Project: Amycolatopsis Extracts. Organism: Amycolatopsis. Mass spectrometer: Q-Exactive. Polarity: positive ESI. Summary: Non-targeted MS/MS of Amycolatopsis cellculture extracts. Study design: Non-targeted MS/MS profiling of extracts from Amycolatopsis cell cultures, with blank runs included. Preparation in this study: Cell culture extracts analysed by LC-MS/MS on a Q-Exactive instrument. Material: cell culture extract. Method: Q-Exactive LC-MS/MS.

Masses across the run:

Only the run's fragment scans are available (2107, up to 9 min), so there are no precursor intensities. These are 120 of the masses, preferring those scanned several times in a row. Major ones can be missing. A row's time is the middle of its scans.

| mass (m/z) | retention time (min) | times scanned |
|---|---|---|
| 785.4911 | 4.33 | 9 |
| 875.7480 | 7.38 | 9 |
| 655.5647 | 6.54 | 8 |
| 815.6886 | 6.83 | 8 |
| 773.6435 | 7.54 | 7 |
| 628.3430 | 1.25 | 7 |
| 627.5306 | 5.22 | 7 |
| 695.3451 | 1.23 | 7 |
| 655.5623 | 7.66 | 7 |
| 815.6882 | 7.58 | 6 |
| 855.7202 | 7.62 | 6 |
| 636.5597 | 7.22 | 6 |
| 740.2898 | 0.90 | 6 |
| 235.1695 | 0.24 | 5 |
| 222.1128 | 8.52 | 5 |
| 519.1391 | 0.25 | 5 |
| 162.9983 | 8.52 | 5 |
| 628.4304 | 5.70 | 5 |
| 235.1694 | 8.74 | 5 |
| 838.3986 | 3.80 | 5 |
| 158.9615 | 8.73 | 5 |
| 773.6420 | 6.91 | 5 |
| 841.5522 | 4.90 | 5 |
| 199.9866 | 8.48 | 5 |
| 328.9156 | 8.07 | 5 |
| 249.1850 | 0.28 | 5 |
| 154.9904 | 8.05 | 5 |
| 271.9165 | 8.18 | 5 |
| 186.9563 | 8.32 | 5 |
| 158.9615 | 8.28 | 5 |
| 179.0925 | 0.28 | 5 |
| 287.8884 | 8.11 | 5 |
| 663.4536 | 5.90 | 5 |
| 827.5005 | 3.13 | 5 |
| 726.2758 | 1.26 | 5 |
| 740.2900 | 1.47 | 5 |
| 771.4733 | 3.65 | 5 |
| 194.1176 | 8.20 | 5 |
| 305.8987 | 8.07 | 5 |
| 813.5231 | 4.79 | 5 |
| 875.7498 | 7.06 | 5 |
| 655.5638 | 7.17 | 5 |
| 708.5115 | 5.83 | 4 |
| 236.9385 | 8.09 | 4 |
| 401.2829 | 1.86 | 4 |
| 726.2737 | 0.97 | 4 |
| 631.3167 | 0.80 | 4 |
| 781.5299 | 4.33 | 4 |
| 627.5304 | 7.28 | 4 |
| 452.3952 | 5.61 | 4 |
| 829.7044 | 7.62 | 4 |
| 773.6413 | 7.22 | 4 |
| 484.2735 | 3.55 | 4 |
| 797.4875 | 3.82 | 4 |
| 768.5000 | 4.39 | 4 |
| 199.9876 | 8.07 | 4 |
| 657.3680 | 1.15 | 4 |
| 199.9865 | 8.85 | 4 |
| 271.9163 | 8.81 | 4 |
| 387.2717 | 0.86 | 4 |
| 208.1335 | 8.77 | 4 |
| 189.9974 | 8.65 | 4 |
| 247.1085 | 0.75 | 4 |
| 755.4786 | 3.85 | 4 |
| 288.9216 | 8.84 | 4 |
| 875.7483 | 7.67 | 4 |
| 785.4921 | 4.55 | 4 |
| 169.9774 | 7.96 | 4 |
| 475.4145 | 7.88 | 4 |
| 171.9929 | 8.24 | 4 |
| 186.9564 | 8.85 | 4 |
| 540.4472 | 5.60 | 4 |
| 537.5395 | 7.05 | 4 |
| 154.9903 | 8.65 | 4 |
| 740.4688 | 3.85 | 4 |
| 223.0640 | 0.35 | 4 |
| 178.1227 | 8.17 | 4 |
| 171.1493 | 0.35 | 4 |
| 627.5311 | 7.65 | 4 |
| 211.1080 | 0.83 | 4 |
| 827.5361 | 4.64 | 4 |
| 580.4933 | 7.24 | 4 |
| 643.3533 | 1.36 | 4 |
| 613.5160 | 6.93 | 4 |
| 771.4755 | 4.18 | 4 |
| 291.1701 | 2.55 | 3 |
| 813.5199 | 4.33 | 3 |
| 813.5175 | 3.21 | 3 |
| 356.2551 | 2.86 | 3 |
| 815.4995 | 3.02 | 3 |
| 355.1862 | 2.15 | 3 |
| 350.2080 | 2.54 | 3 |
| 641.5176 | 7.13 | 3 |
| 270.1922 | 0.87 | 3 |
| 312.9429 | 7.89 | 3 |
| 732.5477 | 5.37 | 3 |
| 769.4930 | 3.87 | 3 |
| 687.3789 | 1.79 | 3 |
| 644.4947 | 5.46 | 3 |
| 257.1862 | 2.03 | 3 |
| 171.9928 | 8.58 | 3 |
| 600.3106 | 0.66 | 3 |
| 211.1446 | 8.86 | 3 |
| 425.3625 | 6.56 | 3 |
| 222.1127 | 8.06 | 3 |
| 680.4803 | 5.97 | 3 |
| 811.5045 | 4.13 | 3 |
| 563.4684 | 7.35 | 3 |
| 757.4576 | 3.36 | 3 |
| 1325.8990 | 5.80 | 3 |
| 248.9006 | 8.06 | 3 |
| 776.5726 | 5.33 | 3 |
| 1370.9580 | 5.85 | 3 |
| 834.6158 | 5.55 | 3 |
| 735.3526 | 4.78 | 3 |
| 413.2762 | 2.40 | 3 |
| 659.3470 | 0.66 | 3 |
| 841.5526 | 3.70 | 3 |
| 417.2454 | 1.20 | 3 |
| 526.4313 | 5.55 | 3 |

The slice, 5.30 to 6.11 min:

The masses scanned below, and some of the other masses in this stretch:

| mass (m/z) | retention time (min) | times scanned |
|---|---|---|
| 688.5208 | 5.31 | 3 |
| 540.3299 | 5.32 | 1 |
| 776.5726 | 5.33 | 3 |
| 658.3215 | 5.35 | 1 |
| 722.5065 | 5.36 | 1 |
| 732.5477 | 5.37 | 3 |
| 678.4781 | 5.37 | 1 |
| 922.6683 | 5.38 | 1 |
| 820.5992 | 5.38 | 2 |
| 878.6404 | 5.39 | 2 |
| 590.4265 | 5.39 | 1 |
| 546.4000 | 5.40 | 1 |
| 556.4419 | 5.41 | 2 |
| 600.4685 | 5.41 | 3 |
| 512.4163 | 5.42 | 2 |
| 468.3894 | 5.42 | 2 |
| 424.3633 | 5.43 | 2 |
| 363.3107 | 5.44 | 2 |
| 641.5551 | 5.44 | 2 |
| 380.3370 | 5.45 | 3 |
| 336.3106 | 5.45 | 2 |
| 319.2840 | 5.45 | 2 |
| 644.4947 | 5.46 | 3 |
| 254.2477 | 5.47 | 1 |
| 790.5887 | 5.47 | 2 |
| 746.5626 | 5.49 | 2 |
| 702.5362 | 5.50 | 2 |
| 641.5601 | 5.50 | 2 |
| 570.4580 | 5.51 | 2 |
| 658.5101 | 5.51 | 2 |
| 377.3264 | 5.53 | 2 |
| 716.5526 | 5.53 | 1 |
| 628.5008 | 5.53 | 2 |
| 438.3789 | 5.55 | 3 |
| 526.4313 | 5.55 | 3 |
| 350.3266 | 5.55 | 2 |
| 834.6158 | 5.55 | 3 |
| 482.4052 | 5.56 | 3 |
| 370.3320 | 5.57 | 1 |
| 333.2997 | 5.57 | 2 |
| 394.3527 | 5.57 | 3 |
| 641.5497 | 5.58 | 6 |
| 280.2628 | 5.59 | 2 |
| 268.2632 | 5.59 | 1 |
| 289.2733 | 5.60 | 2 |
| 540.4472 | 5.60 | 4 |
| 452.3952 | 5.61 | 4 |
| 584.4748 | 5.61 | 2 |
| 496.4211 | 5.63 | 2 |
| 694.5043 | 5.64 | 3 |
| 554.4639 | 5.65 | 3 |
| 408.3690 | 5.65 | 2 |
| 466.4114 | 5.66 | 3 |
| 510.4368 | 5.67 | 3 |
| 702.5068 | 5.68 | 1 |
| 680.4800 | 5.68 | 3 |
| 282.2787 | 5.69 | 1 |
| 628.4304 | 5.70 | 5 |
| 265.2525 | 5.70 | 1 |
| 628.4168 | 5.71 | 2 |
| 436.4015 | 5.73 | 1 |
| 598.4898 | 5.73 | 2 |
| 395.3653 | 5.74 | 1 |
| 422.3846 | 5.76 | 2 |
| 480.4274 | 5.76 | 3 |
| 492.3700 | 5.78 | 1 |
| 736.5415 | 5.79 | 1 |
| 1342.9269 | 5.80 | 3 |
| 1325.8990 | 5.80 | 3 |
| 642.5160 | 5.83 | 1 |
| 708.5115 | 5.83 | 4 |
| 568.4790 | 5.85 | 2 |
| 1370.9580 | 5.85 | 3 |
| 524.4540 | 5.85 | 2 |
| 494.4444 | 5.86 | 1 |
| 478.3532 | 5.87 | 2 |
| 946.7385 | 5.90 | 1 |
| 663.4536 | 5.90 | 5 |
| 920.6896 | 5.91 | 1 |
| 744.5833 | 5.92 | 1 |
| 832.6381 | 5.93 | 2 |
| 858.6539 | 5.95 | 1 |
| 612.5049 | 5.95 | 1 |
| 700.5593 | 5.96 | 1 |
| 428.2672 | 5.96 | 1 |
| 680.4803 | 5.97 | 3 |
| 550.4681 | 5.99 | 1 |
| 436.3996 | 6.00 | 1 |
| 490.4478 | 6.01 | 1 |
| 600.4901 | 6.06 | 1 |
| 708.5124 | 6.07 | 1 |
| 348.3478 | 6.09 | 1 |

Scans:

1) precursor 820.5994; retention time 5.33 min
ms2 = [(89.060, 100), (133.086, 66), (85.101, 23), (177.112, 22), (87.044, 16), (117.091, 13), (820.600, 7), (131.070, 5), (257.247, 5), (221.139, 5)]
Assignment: Likely formula C40H82O15 ([M+NH4]+, ion C40H86NO15+).
Fragment ions:
85.101 = C6H13+
87.044 = C4H7O2+
89.060 = C4H9O2+
117.091 = C6H13O2+
131.070 = C6H11O3+
133.086 = C6H13O3+
177.112 = C8H17O4+
221.139 = C10H21O5+
257.247 = C16H33O2+
820.600 = C40H86NO15+ precursor

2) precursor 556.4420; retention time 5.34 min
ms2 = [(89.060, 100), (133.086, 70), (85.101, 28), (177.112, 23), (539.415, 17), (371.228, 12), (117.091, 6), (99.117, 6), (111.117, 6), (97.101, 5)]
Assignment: Tentatively Octaethylene glycol monododecyl ether, CCCCCCCCCCCCOCCOCCOCCOCCOCCOCCOCCOCCO or a related isomer (C28H58O9, [M+NH4]+). Likely class: Organooxygen compounds.
Fragment ions:
85.101 = C6H13+
89.060 = C4H9O2+
97.101 = C7H13+
99.117 = C7H15+
111.117 = C8H15+
117.091 = C6H13O2+
133.086 = C6H13O3+
177.112 = C8H17O4+
371.228 = C16H35O9+
539.415 = C28H59O9+

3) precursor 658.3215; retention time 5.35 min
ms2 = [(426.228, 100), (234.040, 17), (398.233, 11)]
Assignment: Formula candidates: C35H48NO11+, score 0.40. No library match.

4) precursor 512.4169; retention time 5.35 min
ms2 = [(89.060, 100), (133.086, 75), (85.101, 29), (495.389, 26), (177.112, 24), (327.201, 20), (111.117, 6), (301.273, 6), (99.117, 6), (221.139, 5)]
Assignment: [M+NH4]+ of C26H54O8; probably Dodecylheptaglycol, CCCCCCCCCCCCOCCOCCOCCOCCOCCOCCOCCO or a near isomer. Likely class: Organooxygen compounds.
Fragment ions:
85.101 = C6H13+
89.060 = C4H9O2+
99.117 = C7H15+
111.117 = C8H15+
133.086 = C6H13O3+
177.112 = C8H17O4+
221.139 = C10H21O5+
327.201 = C14H31O8+
495.389 = C26H55O8+

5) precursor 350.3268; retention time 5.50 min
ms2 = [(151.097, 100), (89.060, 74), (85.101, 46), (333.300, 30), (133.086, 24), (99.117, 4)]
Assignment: Tentatively 2-[2-(2-tridecoxyethoxy)ethoxy]ethanol, CCCCCCCCCCCCCOCCOCCOCCO or a related isomer (C19H40O4, [M+NH4]+). Likely class: Organooxygen compounds.
Fragment ions:
85.101 = C6H13+
99.117 = C7H15+
151.097 = C6H15O4+
333.300 = C19H41O4+

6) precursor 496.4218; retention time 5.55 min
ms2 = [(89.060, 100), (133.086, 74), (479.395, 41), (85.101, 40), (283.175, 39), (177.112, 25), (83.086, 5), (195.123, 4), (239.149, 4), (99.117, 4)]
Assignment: Likely formula C26H54O7 ([M+NH4]+, ion C26H58NO7+). This scan alone may not settle the call.
Fragment ions:
83.086 = C6H11+
85.101 = C6H13+
99.117 = C7H15+
195.123 = C8H19O5+
239.149 = C10H23O6+
283.175 = C12H27O7+
479.395 = C26H55O7+
Possible structures for C26H54O7 [M+NH4]+ (probability):
3,6,9,12,15,18-Hexaoxadotriacontan-1-ol, CCCCCCCCCCCCCCOCCOCCOCCOCCOCCOCCO 0.28
CCCCCCCCCCCCC(C)OCCOCCOCCOCCOCCOCCO (in silico) 0.05
none of these 0.67

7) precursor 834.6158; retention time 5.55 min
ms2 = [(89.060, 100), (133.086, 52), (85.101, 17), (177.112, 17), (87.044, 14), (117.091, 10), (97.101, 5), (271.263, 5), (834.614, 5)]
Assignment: Tentatively CCCCCCCCCCCCCOCCOCCOCCOCCOCCOCCOCCOCCOCCOCCOCCOCCOCCOCCO or a related isomer (C41H84O15, [M+NH4]+). Likely class: Organooxygen compounds.
Fragment ions:
85.101 = C6H13+
87.044 = C4H7O2+
89.060 = C4H9O2+
97.101 = C7H13+
117.091 = C6H13O2+
133.086 = C6H13O3+
177.112 = C8H17O4+
271.263 = C17H35O2+
834.614 = C41H88NO15+ precursor
Possible structures for C41H84O15 [M+NH4]+ (probability):
CCCCCCCCCCCCCOCCOCCOCCOCCOCCOCCOCCOCCOCCOCCOCCOCCOCCOCCO 0.37
CC(C)CCCCCCCCCCOCCOCCOCCOCCOCCOCCOCCOCCOCCOCCOCCOCCOCCOCCO 0.05
none of these 0.58

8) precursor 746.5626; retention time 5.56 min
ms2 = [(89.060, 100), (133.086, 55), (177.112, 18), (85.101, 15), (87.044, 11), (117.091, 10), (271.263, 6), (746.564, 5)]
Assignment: Tentatively CCCCCCCCCCCCCOCCOCCOCCOCCOCCOCCOCCOCCOCCOCCOCCOCCO or a related isomer (C37H76O13, [M+NH4]+).
Fragment ions:
85.101 = C6H13+
87.044 = C4H7O2+
89.060 = C4H9O2+
117.091 = C6H13O2+
133.086 = C6H13O3+
177.112 = C8H17O4+
271.263 = C17H35O2+
746.564 = C37H80NO13+ precursor
Possible structures for C37H76O13 [M+NH4]+ (probability):
CCCCCCCCCCCCCOCCOCCOCCOCCOCCOCCOCCOCCOCCOCCOCCOCCO 0.37
CC(C)CCCCCCCCCCOCCOCCOCCOCCOCCOCCOCCOCCOCCOCCOCCOCCO 0.04
none of these 0.59

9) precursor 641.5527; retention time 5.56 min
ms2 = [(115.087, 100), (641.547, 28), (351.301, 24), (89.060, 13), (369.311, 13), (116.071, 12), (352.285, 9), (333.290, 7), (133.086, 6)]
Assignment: Low-mass fragments fit 116.071 C5H10NO2+, 115.087 C5H11N2O+, 89.060 C4H9O2+. No confident formula. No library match.

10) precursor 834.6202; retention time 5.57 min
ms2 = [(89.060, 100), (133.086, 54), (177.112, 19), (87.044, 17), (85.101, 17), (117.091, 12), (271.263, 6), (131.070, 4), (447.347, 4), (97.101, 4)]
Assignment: Tentatively CCCCCCCCCCCCCOCCOCCOCCOCCOCCOCCOCCOCCOCCOCCOCCOCCOCCOCCO or a related isomer (C41H84O15, [M+NH4]+). Likely class: Organooxygen compounds.
Fragment ions:
85.101 = C6H13+
87.044 = C4H7O2+
89.060 = C4H9O2+
97.101 = C7H13+
117.091 = C6H13O2+
131.070 = C6H11O3+
133.086 = C6H13O3+
177.112 = C8H17O4+
271.263 = C17H35O2+
447.347 = C28H47O4+
Possible structures for C41H84O15 [M+NH4]+ (probability):
CCCCCCCCCCCCCOCCOCCOCCOCCOCCOCCOCCOCCOCCOCCOCCOCCOCCOCCO 0.37
CC(C)CCCCCCCCCCOCCOCCOCCOCCOCCOCCOCCOCCOCCOCCOCCOCCOCCOCCO 0.05
none of these 0.58

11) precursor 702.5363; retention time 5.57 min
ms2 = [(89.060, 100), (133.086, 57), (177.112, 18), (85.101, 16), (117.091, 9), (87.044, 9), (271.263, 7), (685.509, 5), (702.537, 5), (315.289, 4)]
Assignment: Likely formula C35H72O12 ([M+NH4]+, ion C35H76NO12+). Likely class: Organooxygen compounds.
Fragment ions:
85.101 = C6H13+
87.044 = C4H7O2+
89.060 = C4H9O2+
117.091 = C6H13O2+
133.086 = C6H13O3+
177.112 = C8H17O4+
271.263 = C17H35O2+
315.289 = C19H39O3+
685.509 = C35H73O12+
702.537 = C35H76NO12+ precursor
Possible structures for C35H72O12 [M+NH4]+ (probability):
CCCCCCCCCCCCCOCCOCCOCCOCCOCCOCCOCCOCCOCCOCCOCCO 0.47
CC(C)CCCCCCCCCCOCCOCCOCCOCCOCCOCCOCCOCCOCCOCCOCCO 0.04
none of these 0.49

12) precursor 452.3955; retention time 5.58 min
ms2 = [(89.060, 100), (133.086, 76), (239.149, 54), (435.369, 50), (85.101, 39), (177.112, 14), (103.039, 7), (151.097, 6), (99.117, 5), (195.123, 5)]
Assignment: [M+NH4]+ of C24H50O6; probably CCCCCCCCCCCCCCOCCOCCOCCOCCOCCO or a near isomer. Likely class: Organooxygen compounds.
Fragment ions:
85.101 = C6H13+
99.117 = C7H15+
103.039 = C4H7O3+
151.097 = C6H15O4+
195.123 = C8H19O5+
239.149 = C10H23O6+
435.369 = C24H51O6+

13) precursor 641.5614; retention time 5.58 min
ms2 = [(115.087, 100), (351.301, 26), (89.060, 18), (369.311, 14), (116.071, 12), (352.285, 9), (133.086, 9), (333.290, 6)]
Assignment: Low-mass fragments fit 116.071 C5H10NO2+, 115.087 C5H11N2O+, 89.060 C4H9O2+. Formula candidates: C41H73N2O3+, score 0.31. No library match.

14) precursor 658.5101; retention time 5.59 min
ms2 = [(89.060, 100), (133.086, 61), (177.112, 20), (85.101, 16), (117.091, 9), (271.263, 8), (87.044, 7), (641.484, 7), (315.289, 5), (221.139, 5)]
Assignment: Tentatively C13-Alcohol-10-ethoxylate, CCCCCCCCCCCCCOCCOCCOCCOCCOCCOCCOCCOCCOCCOCCO or a related isomer (C33H68O11, [M+NH4]+). Likely class: Organooxygen compounds.
Fragment ions:
85.101 = C6H13+
87.044 = C4H7O2+
89.060 = C4H9O2+
117.091 = C6H13O2+
133.086 = C6H13O3+
177.112 = C8H17O4+
221.139 = C10H21O5+
271.263 = C17H35O2+
315.289 = C19H39O3+
641.484 = C33H69O11+
Possible structures for C33H68O11 [M+NH4]+ (probability):
C13-Alcohol-10-ethoxylate, CCCCCCCCCCCCCOCCOCCOCCOCCOCCOCCOCCOCCOCCOCCO 0.41
CC(C)CCCCCCCCCCOCCOCCOCCOCCOCCOCCOCCOCCOCCOCCO 0.05
none of these 0.54

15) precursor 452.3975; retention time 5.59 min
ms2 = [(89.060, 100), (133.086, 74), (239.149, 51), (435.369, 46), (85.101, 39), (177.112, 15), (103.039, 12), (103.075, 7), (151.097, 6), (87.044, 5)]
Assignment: [M+NH4]+ of C24H50O6; probably CCCCCCCCCCCCCCOCCOCCOCCOCCOCCO or a near isomer. Likely class: Organooxygen compounds.
Fragment ions:
85.101 = C6H13+
87.044 = C4H7O2+
103.039 = C4H7O3+
103.075 = C5H11O2+
151.097 = C6H15O4+
239.149 = C10H23O6+
435.369 = C24H51O6+

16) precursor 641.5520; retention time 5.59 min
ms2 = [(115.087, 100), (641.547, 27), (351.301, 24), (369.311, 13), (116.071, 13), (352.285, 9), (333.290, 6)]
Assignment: Low-mass fragments fit 116.071 C5H10NO2+, 115.087 C5H11N2O+. No confident formula. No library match.

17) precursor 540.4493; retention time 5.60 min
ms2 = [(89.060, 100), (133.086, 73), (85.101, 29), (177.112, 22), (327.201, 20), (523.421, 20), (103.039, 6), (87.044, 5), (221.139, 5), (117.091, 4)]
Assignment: Tentatively CCCCCCCCCCCCCCOCCOCCOCCOCCOCCOCCOCCO or a related isomer (C28H58O8, [M+NH4]+). Likely class: Organooxygen compounds.
Fragment ions:
85.101 = C6H13+
87.044 = C4H7O2+
103.039 = C4H7O3+
117.091 = C6H13O2+
327.201 = C14H31O8+
523.421 = C28H59O8+

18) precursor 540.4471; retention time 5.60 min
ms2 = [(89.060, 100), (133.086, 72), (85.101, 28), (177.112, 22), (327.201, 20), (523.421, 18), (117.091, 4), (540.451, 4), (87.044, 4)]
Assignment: Tentatively CCCCCCCCCCCCCCOCCOCCOCCOCCOCCOCCOCCO or a related isomer (C28H58O8, [M+NH4]+). Likely class: Organooxygen compounds.
Fragment ions:
85.101 = C6H13+
87.044 = C4H7O2+
117.091 = C6H13O2+
327.201 = C14H31O8+
523.421 = C28H59O8+
540.451 = C28H62NO8+ precursor

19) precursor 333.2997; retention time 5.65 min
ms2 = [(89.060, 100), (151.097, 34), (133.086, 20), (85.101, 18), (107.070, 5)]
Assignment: Elutes with scan 5, and the two masses fit one molecule, C19H40O4, as [M+NH4]+ there and [M+H]+ here. Tentatively 2-[2-(2-tridecoxyethoxy)ethoxy]ethanol, CCCCCCCCCCCCCOCCOCCOCCO or a related isomer (C19H40O4, [M+H]+). Likely class: Organooxygen compounds.
Fragment ions:
85.101 = C6H13+
107.070 = C4H11O3+
151.097 = C6H15O4+

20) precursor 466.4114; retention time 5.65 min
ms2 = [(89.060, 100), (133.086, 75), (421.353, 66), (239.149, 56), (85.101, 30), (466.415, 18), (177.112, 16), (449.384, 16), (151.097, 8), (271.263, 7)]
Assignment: Tentatively CCCCCCCCCCCCCCCOCCOCCOCCOCCOCCO or a related isomer (C25H52O6, [M+NH4]+). Likely class: Organooxygen compounds.
Fragment ions:
85.101 = C6H13+
151.097 = C6H15O4+
239.149 = C10H23O6+
421.353 = C23H49O6+
449.384 = C25H53O6+
466.415 = C25H56NO6+ precursor
Possible structures for C25H52O6 [M+NH4]+ (probability):
CCCCCCCCCCCCCCCOCCOCCOCCOCCOCCO 0.22
none of these 0.78

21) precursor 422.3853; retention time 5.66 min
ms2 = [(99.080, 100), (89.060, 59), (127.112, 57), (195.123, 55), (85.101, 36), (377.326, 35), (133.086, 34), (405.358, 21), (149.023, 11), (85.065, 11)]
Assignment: Likely formula C23H48O5 ([M+NH4]+, ion C23H52NO5+). This scan alone may not settle the call.
Fragment ions:
85.065 = C5H9O+
85.101 = C6H13+
99.080 = C6H11O+
127.112 = C8H15O+
195.123 = C8H19O5+
377.326 = C21H45O5+
405.358 = C23H49O5+
Possible structures for C23H48O5 [M+NH4]+ (probability):
2-[2-[2-(2-pentadecoxyethoxy)ethoxy]ethoxy]ethanol, CCCCCCCCCCCCCCCOCCOCCOCCOCCO 0.31
1-[2-[2-[2-(2-ethoxyethoxy)ethoxy]ethoxy]ethoxy]tridecane, CCCCCCCCCCCCCOCCOCCOCCOCCOCC 0.03
CC(C)CCCC(C)CCCC(C)CCOCCOCCOCCOCCO 0.03
none of these 0.63

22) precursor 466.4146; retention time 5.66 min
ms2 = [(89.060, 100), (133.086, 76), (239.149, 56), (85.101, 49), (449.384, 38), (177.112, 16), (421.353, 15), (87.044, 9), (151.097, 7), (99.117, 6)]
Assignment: Low-mass fragments fit 99.117 C7H15+, 89.060 C4H9O2+, 87.044 C4H7O2+, 85.101 C6H13+. No confident formula. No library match.

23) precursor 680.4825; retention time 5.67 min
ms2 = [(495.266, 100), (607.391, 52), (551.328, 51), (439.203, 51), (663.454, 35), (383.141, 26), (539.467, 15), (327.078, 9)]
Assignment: [M+NH4]+ of C42H63O4P, probably Tris(2,4-di-tert-butylphenyl)phosphate, CC(C)(C)c1ccc(OP(=O)(Oc2ccc(C(C)(C)C)cc2C(C)(C)C)Oc2ccc(C(C)(C)C)cc2C(C)(C)C)c(C(C)(C)C)c1. Likely class: Organic phosphoric acids and derivatives.
Fragment ions:
327.078 = C18H16O4P+
383.141 = C22H24O4P+
439.203 = C26H32O4P+
495.266 = C30H40O4P+
551.328 = C34H48O4P+
607.391 = C38H56O4P+
663.454 = C42H64O4P+
Possible structures for C42H63O4P [M+NH4]+ (probability):
Tris(2,4-di-tert-butylphenyl)phosphate, CC(C)(C)c1ccc(OP(=O)(Oc2ccc(C(C)(C)C)cc2C(C)(C)C)Oc2ccc(C(C)(C)C)cc2C(C)(C)C)c(C(C)(C)C)c1 0.84
none of these 0.16

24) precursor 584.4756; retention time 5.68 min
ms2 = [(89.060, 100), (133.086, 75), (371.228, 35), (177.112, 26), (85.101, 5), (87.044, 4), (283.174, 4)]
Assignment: Tentatively CCCCCCCCCCCCCCOCCOCCOCCOCCOCCOCCOCCOCCO or a related isomer (C30H62O9, [M+NH4]+). Likely class: Organooxygen compounds.
Fragment ions:
85.101 = C6H13+
87.044 = C4H7O2+
89.060 = C4H9O2+
133.086 = C6H13O3+
177.112 = C8H17O4+
283.174 = C12H27O7+
371.228 = C16H35O9+

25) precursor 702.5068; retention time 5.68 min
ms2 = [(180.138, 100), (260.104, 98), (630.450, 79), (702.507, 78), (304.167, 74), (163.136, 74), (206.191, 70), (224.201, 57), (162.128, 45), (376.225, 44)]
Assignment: Tentatively the lipid PS O-32:1 (C38H74NO9P, [M+H-H2O]+). Another ion of the same compound would help confirm this.
Fragment ions:
162.128 = C11H16N+
163.136 = C11H17N+•
180.138 = C11H18NO+
206.191 = C14H24N+
224.201 = C14H26NO+
260.104 = C11H19NO4P+
304.167 = C14H27NO4P+
630.450 = C34H65NO7P+
702.507 = C38H73NO8P+ precursor

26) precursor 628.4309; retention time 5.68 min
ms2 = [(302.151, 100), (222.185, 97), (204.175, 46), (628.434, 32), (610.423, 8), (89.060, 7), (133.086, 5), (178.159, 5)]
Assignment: Formula candidates: C34H63NO7P+, score 0.67; C36H58N3O6+, score 0.25. If right, neutral C34H62NO7P, [M+H]+. Under C34H63NO7P+: assigned ions: 610.423 C34H61NO6P+, 302.151 C14H25NO4P+, 222.185 C14H24NO+, 204.175 C14H22N+, 178.159 C12H20N+. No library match.

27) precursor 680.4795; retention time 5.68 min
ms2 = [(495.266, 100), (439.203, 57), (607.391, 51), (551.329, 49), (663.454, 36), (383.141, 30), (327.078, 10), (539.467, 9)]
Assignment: [M+NH4]+ of C42H63O4P, probably Tris(2,4-di-tert-butylphenyl)phosphate, CC(C)(C)c1ccc(OP(=O)(Oc2ccc(C(C)(C)C)cc2C(C)(C)C)Oc2ccc(C(C)(C)C)cc2C(C)(C)C)c(C(C)(C)C)c1. Likely class: Organic phosphoric acids and derivatives.
Fragment ions:
327.078 = C18H16O4P+
383.141 = C22H24O4P+
439.203 = C26H32O4P+
495.266 = C30H40O4P+
551.329 = C34H48O4P+
607.391 = C38H56O4P+
663.454 = C42H64O4P+
Possible structures for C42H63O4P [M+NH4]+ (probability):
Tris(2,4-di-tert-butylphenyl)phosphate, CC(C)(C)c1ccc(OP(=O)(Oc2ccc(C(C)(C)C)cc2C(C)(C)C)Oc2ccc(C(C)(C)C)cc2C(C)(C)C)c(C(C)(C)C)c1 0.84
none of these 0.16

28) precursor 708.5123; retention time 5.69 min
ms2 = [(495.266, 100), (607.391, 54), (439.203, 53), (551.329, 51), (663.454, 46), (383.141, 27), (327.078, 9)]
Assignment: Best ion formula, uncertain: C37H75NO9P+. This scan alone may not settle the call. Some main peaks are unassigned, so the spectrum may be mixed.

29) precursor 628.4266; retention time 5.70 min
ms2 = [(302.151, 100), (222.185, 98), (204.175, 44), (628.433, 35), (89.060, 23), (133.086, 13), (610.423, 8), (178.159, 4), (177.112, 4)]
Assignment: Formula candidates: C30H62NO12+, score 0.53. Under C30H62NO12+: fragment formulas: 222.185 C14H24NO+, 204.175 C14H22N+, 178.159 C12H20N+, 177.112 C8H17O4+, 133.086 C6H13O3+, 89.060 C4H9O2+. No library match.

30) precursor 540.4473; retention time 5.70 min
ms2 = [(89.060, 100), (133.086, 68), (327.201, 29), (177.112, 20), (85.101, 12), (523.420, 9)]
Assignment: Tentatively CCCCCCCCCCCCCCOCCOCCOCCOCCOCCOCCOCCO or a related isomer (C28H58O8, [M+NH4]+). Likely class: Organooxygen compounds.
Fragment ions:
85.101 = C6H13+
327.201 = C14H31O8+
523.420 = C28H59O8+

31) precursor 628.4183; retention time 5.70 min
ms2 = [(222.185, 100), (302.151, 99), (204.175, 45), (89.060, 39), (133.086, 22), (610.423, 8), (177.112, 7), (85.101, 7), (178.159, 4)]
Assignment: Low-mass fragments fit 89.060 C4H9O2+, 85.101 C6H13+. Formula candidates: C30H63NO10P+, score 0.17. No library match.

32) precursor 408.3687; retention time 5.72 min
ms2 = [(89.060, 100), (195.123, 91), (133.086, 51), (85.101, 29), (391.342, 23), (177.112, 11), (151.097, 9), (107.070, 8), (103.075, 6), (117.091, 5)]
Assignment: Tentatively 2-[2-[2-(2-tetradecoxyethoxy)ethoxy]ethoxy]ethanol, CCCCCCCCCCCCCCOCCOCCOCCOCCO or a related isomer (C22H46O5, [M+NH4]+). Likely class: Organooxygen compounds.
Fragment ions:
85.101 = C6H13+
103.075 = C5H11O2+
107.070 = C4H11O3+
117.091 = C6H13O2+
151.097 = C6H15O4+
195.123 = C8H19O5+
391.342 = C22H47O5+

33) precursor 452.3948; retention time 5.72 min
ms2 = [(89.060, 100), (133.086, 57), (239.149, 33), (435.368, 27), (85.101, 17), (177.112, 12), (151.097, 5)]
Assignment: Tentatively CCCCCCCCCCCCCCOCCOCCOCCOCCOCCO or a related isomer (C24H50O6, [M+NH4]+). Likely class: Organooxygen compounds.
Fragment ions:
85.101 = C6H13+
151.097 = C6H15O4+
239.149 = C10H23O6+
435.368 = C24H51O6+

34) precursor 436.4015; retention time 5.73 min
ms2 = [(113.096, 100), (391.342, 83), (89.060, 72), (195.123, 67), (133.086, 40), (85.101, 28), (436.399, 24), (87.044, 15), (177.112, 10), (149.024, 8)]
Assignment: Likely formula C24H50O5 ([M+NH4]+, ion C24H54NO5+). This scan alone may not settle the call.
Fragment ions:
85.101 = C6H13+
87.044 = C4H7O2+
113.096 = C7H13O+
195.123 = C8H19O5+
391.342 = C22H47O5+
436.399 = C24H54NO5+ precursor
Possible structures for C24H50O5 [M+NH4]+ (probability):
2-[2-[2-(2-hexadecoxyethoxy)ethoxy]ethoxy]ethanol, CCCCCCCCCCCCCCCCOCCOCCOCCOCCO 0.36
none of these 0.64

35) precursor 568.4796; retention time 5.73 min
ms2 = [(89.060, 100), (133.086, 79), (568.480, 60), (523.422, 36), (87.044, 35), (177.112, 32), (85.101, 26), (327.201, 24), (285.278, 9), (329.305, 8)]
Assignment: Tentatively CCCCCCCCCCCCCCCCOCCOCCOCCOCCOCCOCCOCCO or a related isomer (C30H62O8, [M+NH4]+). Likely class: Organooxygen compounds. This scan alone may not settle the call.
Fragment ions:
85.101 = C6H13+
87.044 = C4H7O2+
285.278 = C18H37O2+
327.201 = C14H31O8+
523.422 = C28H59O8+
568.480 = C30H66NO8+ precursor

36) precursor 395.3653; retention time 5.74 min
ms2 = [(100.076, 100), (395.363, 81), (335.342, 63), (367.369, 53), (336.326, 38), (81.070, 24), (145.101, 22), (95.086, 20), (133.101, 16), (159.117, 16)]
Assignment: Formula candidates: C24H47N2O2+, score 0.65. Under C24H47N2O2+: assigned product ions: 367.369 C23H47N2O+, 336.326 C22H42NO+, 335.342 C22H43N2+, 159.117 C12H15+, 145.101 C11H13+, 133.101 C10H13+, 100.076 C5H10NO+, 95.086 C7H11+, 81.070 C6H9+. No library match.

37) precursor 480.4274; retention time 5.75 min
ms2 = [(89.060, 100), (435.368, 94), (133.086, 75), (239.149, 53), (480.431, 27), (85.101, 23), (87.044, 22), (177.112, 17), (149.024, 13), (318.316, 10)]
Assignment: Tentatively 2-[2-[2-[2-(2-hexadecoxyethoxy)ethoxy]ethoxy]ethoxy]ethanol, CCCCCCCCCCCCCCCCOCCOCCOCCOCCOCCO or a related isomer (C26H54O6, [M+NH4]+).
Fragment ions:
85.101 = C6H13+
87.044 = C4H7O2+
239.149 = C10H23O6+
435.368 = C24H51O6+
480.431 = C26H58NO6+ precursor

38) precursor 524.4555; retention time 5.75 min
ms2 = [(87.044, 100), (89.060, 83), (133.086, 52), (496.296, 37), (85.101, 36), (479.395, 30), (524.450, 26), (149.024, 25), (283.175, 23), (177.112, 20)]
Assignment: Likely formula C28H58O7 ([M+NH4]+, ion C28H62NO7+).
Fragment ions:
85.101 = C6H13+
87.044 = C4H7O2+
283.175 = C12H27O7+
479.395 = C26H55O7+
524.450 = C28H62NO7+ precursor
Possible structures for C28H58O7 [M+NH4]+ (probability):
CCCCCCCCCCCCCCCCOCCOCCOCCOCCOCCOCCO 0.50
none of these 0.50

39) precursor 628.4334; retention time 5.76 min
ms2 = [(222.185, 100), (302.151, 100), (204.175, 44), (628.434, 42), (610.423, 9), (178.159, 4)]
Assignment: Formula candidates: C36H58N3O6+, score 0.30; C41H58NO4+, score 0.20. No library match.

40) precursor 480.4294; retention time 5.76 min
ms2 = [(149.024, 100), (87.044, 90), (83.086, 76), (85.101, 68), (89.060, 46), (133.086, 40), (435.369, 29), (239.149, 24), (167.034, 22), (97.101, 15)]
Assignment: Low-mass fragments fit 97.101 C7H13+, 89.060 C4H9O2+, 87.044 C4H7O2+, 85.101 C6H13+, 83.086 C6H11+. No confident formula. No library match.

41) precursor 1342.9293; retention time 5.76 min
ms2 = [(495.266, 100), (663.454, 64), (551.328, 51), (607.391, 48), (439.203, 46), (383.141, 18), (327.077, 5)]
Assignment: [2M+NH4]+ of C42H63O4P, probably Tris(2,4-di-tert-butylphenyl)phosphate, CC(C)(C)c1ccc(OP(=O)(Oc2ccc(C(C)(C)C)cc2C(C)(C)C)Oc2ccc(C(C)(C)C)cc2C(C)(C)C)c(C(C)(C)C)c1. Another ion of the same compound would help confirm this.

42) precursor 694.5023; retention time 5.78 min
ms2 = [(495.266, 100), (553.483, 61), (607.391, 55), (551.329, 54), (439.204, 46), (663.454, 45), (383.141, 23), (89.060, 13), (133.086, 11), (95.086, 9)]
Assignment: The ion is C36H73NO9P+. This scan alone may not settle the call. Some main peaks are unassigned, so the spectrum may be mixed.

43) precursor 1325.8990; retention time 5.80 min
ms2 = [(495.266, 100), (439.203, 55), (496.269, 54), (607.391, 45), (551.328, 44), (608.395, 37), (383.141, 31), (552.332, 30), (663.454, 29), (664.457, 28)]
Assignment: Elutes with scan 41, and together they fit one molecule, C42H63O4P, as [2M+NH4]+ there and [2M+H]+ here. [2M+H]+ of C42H63O4P, probably Tris(2,4-di-tert-butylphenyl)phosphate, CC(C)(C)c1ccc(OP(=O)(Oc2ccc(C(C)(C)C)cc2C(C)(C)C)Oc2ccc(C(C)(C)C)cc2C(C)(C)C)c(C(C)(C)C)c1. Another ion of the same compound would help confirm this.

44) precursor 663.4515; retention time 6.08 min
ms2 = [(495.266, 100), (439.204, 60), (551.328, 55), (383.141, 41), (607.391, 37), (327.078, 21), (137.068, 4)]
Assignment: [M+H]+ of Tris(2,4-di-tert-butylphenyl)phosphate (C42H63O4P); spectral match. CC(C)(C)c1ccc(OP(=O)(Oc2ccc(C(C)(C)C)cc2C(C)(C)C)Oc2ccc(C(C)(C)C)cc2C(C)(C)C)c(C(C)(C)C)c1. Belongs to Organic phosphoric acids and derivatives.
Fragment ions:
383.141 = C22H24O4P+
439.204 = C26H32O4P+
495.266 = C30H40O4P+
551.328 = C34H48O4P+
607.391 = C38H56O4P+

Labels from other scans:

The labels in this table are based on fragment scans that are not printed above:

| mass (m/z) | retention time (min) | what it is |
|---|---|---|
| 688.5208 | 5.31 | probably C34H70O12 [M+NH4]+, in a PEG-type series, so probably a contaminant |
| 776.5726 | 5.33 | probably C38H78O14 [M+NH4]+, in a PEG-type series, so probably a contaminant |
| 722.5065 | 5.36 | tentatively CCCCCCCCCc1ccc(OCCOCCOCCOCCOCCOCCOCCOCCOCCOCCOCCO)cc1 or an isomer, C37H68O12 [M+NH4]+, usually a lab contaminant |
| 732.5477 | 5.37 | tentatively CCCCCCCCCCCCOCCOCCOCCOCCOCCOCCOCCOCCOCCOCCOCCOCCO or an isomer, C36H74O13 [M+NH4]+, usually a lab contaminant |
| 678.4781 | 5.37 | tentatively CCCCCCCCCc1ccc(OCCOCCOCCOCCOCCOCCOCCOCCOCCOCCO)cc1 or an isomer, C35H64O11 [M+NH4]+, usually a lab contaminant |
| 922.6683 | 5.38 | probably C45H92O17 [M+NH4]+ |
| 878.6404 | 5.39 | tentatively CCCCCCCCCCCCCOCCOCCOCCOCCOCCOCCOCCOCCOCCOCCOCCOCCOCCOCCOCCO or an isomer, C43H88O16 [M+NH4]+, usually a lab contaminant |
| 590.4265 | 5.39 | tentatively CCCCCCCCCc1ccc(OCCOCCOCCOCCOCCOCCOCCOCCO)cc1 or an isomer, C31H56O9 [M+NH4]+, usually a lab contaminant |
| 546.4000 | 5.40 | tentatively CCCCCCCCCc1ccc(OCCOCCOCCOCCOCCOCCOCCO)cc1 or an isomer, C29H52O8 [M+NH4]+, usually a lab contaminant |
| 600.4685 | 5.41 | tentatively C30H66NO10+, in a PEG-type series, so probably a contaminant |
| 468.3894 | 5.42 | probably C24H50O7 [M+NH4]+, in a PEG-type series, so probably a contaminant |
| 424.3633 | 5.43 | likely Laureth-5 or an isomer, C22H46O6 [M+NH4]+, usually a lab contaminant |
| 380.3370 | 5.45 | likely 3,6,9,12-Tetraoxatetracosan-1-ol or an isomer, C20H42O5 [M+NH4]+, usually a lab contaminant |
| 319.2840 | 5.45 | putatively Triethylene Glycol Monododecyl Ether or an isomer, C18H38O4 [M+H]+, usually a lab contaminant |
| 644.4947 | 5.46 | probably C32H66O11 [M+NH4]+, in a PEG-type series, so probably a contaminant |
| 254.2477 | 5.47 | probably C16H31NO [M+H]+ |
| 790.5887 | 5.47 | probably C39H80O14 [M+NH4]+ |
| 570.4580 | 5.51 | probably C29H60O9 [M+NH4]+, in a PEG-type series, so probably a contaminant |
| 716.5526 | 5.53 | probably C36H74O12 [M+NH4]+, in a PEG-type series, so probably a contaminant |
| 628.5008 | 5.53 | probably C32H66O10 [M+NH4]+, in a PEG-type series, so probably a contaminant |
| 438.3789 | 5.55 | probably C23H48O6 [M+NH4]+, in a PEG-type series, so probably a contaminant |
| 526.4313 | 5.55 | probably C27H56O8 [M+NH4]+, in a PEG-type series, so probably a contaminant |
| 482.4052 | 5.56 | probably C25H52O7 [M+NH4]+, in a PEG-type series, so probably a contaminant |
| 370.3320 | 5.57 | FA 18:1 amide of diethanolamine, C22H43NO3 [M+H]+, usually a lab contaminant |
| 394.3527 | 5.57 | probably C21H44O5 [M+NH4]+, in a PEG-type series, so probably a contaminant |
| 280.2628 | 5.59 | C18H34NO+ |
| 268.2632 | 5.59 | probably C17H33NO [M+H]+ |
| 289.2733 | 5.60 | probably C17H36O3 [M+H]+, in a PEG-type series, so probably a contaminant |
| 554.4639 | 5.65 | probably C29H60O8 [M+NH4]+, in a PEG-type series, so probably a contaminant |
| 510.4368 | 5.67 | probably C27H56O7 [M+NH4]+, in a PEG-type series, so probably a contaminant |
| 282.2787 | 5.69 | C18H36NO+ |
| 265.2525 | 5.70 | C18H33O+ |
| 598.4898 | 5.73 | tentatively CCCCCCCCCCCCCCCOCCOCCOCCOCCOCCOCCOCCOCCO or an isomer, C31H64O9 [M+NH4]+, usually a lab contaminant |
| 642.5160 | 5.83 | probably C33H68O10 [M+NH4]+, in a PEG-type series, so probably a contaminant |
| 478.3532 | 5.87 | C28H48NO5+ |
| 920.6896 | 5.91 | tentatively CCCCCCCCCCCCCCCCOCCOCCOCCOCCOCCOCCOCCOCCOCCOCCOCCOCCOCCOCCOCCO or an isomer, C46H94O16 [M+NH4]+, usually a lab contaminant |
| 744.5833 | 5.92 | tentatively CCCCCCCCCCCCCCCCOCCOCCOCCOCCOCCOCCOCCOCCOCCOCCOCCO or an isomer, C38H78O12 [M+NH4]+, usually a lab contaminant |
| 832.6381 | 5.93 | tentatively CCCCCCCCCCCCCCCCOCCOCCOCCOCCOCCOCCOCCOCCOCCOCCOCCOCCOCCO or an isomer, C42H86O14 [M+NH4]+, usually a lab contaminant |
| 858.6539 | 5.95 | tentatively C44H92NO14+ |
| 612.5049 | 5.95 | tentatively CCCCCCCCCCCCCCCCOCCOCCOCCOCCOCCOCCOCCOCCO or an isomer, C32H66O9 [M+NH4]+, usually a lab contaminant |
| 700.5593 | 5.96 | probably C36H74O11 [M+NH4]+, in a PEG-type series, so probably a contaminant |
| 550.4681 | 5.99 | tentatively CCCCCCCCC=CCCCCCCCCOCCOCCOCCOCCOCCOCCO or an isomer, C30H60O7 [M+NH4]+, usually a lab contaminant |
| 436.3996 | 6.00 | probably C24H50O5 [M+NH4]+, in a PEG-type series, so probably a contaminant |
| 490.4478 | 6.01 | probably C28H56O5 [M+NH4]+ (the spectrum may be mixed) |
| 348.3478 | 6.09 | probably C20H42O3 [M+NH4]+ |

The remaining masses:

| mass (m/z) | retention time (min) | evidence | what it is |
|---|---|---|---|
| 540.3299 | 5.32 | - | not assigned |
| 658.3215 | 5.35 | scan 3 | not assigned |
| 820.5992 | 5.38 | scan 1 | probably C40H82O15 [M+NH4]+, in a PEG-type series, so probably a contaminant |
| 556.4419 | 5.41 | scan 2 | tentatively Octaethylene glycol monododecyl ether or an isomer, C28H58O9 [M+NH4]+, usually a lab contaminant |
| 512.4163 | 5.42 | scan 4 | likely Dodecylheptaglycol or an isomer, C26H54O8 [M+NH4]+, usually a lab contaminant |
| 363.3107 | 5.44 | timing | probably [M+H]+ of the molecule that gives 380.3370 (likely 3,6,9,12-Tetraoxatetracosan-1-ol or an isomer), usually a lab contaminant |
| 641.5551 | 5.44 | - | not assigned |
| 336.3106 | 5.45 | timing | probably [M+NH4]+ of the molecule that gives 319.2840 (putatively Triethylene Glycol Monododecyl Ether or an isomer), usually a lab contaminant |
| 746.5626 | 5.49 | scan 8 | tentatively CCCCCCCCCCCCCOCCOCCOCCOCCOCCOCCOCCOCCOCCOCCOCCOCCO or an isomer, C37H76O13 [M+NH4]+, usually a lab contaminant |
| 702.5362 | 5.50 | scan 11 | probably C35H72O12 [M+NH4]+ |
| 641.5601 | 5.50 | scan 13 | not assigned |
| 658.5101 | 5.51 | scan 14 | tentatively C13-Alcohol-10-ethoxylate or an isomer, C33H68O11 [M+NH4]+, usually a lab contaminant |
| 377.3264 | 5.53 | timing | probably [M+H]+ of the molecule that gives 394.3527 (C21H44O5), in a PEG-type series, so probably a contaminant |
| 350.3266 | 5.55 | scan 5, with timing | probably [M+NH4]+ of the molecule that gives 333.2997 (tentatively 2-[2-(2-tridecoxyethoxy)ethoxy]ethanol or an isomer), usually a lab contaminant |
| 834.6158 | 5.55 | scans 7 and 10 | tentatively CCCCCCCCCCCCCOCCOCCOCCOCCOCCOCCOCCOCCOCCOCCOCCOCCOCCOCCO or an isomer, C41H84O15 [M+NH4]+, usually a lab contaminant |
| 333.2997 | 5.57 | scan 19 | tentatively 2-[2-(2-tridecoxyethoxy)ethoxy]ethanol or an isomer, C19H40O4 [M+H]+, usually a lab contaminant |
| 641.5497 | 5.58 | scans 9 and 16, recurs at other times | not assigned (perhaps background, or a peak's tail) |
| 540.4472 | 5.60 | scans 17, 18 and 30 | tentatively CCCCCCCCCCCCCCOCCOCCOCCOCCOCCOCCOCCO or an isomer, C28H58O8 [M+NH4]+, usually a lab contaminant |
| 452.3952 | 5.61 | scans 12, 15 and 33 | likely CCCCCCCCCCCCCCOCCOCCOCCOCCOCCO or an isomer, C24H50O6 [M+NH4]+, usually a lab contaminant |
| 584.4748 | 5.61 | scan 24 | tentatively CCCCCCCCCCCCCCOCCOCCOCCOCCOCCOCCOCCOCCO or an isomer, C30H62O9 [M+NH4]+, usually a lab contaminant |
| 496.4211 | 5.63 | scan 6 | probably C26H54O7 [M+NH4]+, in a PEG-type series, so probably a contaminant |
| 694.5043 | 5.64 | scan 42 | probably C36H73NO9P+ (the spectrum may be mixed) |
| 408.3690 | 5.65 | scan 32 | tentatively 2-[2-[2-(2-tetradecoxyethoxy)ethoxy]ethoxy]ethanol or an isomer, C22H46O5 [M+NH4]+, usually a lab contaminant |
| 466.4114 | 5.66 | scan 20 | tentatively CCCCCCCCCCCCCCCOCCOCCOCCOCCOCCO or an isomer, C25H52O6 [M+NH4]+, usually a lab contaminant |
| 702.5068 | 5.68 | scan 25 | tentatively PS O-32:1, C38H74NO9P [M+H-H2O]+ |
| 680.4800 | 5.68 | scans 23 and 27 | likely Tris(2,4-di-tert-butylphenyl)phosphate, C42H63O4P [M+NH4]+, usually a lab contaminant |
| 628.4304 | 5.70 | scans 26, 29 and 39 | not assigned |
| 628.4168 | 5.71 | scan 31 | not assigned |
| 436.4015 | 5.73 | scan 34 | probably C24H50O5 [M+NH4]+, in a PEG-type series, so probably a contaminant |
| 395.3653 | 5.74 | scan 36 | not assigned |
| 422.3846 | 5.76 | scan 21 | probably C23H48O5 [M+NH4]+, in a PEG-type series, so probably a contaminant |
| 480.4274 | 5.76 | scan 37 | tentatively 2-[2-[2-[2-(2-hexadecoxyethoxy)ethoxy]ethoxy]ethoxy]ethanol or an isomer, C26H54O6 [M+NH4]+, usually a lab contaminant |
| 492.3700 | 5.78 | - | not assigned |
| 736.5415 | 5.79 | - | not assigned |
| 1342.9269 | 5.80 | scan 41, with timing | probably [2M+NH4]+ of the molecule that gives 1325.8990 (likely Tris(2,4-di-tert-butylphenyl)phosphate), usually a lab contaminant |
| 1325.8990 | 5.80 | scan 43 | likely Tris(2,4-di-tert-butylphenyl)phosphate, C42H63O4P [2M+H]+, usually a lab contaminant |
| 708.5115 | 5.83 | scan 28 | tentatively C37H75NO9P+ (the spectrum may be mixed) |
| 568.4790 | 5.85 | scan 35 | tentatively CCCCCCCCCCCCCCCCOCCOCCOCCOCCOCCOCCOCCO or an isomer, C30H62O8 [M+NH4]+, usually a lab contaminant |
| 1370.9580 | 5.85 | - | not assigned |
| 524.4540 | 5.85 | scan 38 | probably C28H58O7 [M+NH4]+, in a PEG-type series, so probably a contaminant |
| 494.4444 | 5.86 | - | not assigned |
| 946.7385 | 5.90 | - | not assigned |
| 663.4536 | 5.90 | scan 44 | putatively Tris(2,4-di-tert-butylphenyl)phosphate, C42H63O4P [M+H]+, usually a lab contaminant |
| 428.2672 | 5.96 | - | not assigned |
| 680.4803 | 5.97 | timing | probably [M+NH4]+ of the molecule that gives 663.4536 (putatively Tris(2,4-di-tert-butylphenyl)phosphate), usually a lab contaminant |
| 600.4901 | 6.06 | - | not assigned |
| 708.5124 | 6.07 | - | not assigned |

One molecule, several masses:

- At 5.45 min, 2 masses probably come from one molecule, likely 3,6,9,12-Tetraoxatetracosan-1-ol or an isomer (C20H42O5), usually a lab contaminant: 380.3370 [M+NH4]+ and 363.3107 [M+H]+.
- At 5.45 min, 2 masses probably come from one molecule, putatively Triethylene Glycol Monododecyl Ether or an isomer (C18H38O4), usually a lab contaminant: 319.2840 [M+H]+ and 336.3106 [M+NH4]+.
- At 5.57 min, 2 masses probably come from one molecule, tentatively 2-[2-(2-tridecoxyethoxy)ethoxy]ethanol or an isomer (C19H40O4), usually a lab contaminant: 333.2997 [M+H]+ and 350.3266 [M+NH4]+.
- At 5.57 min, 2 masses probably come from one molecule, C21H44O5, in a PEG-type series, so probably a contaminant: 394.3527 [M+NH4]+ and 377.3264 [M+H]+.
- At 5.80 min, 2 masses probably come from one molecule, likely Tris(2,4-di-tert-butylphenyl)phosphate (C42H63O4P), usually a lab contaminant: 1325.8990 [2M+H]+ and 1342.9269 [2M+NH4]+.
- At 5.90 min, 2 masses probably come from one molecule, putatively Tris(2,4-di-tert-butylphenyl)phosphate (C42H63O4P), usually a lab contaminant: 663.4536 [M+H]+ and 680.4803 [M+NH4]+.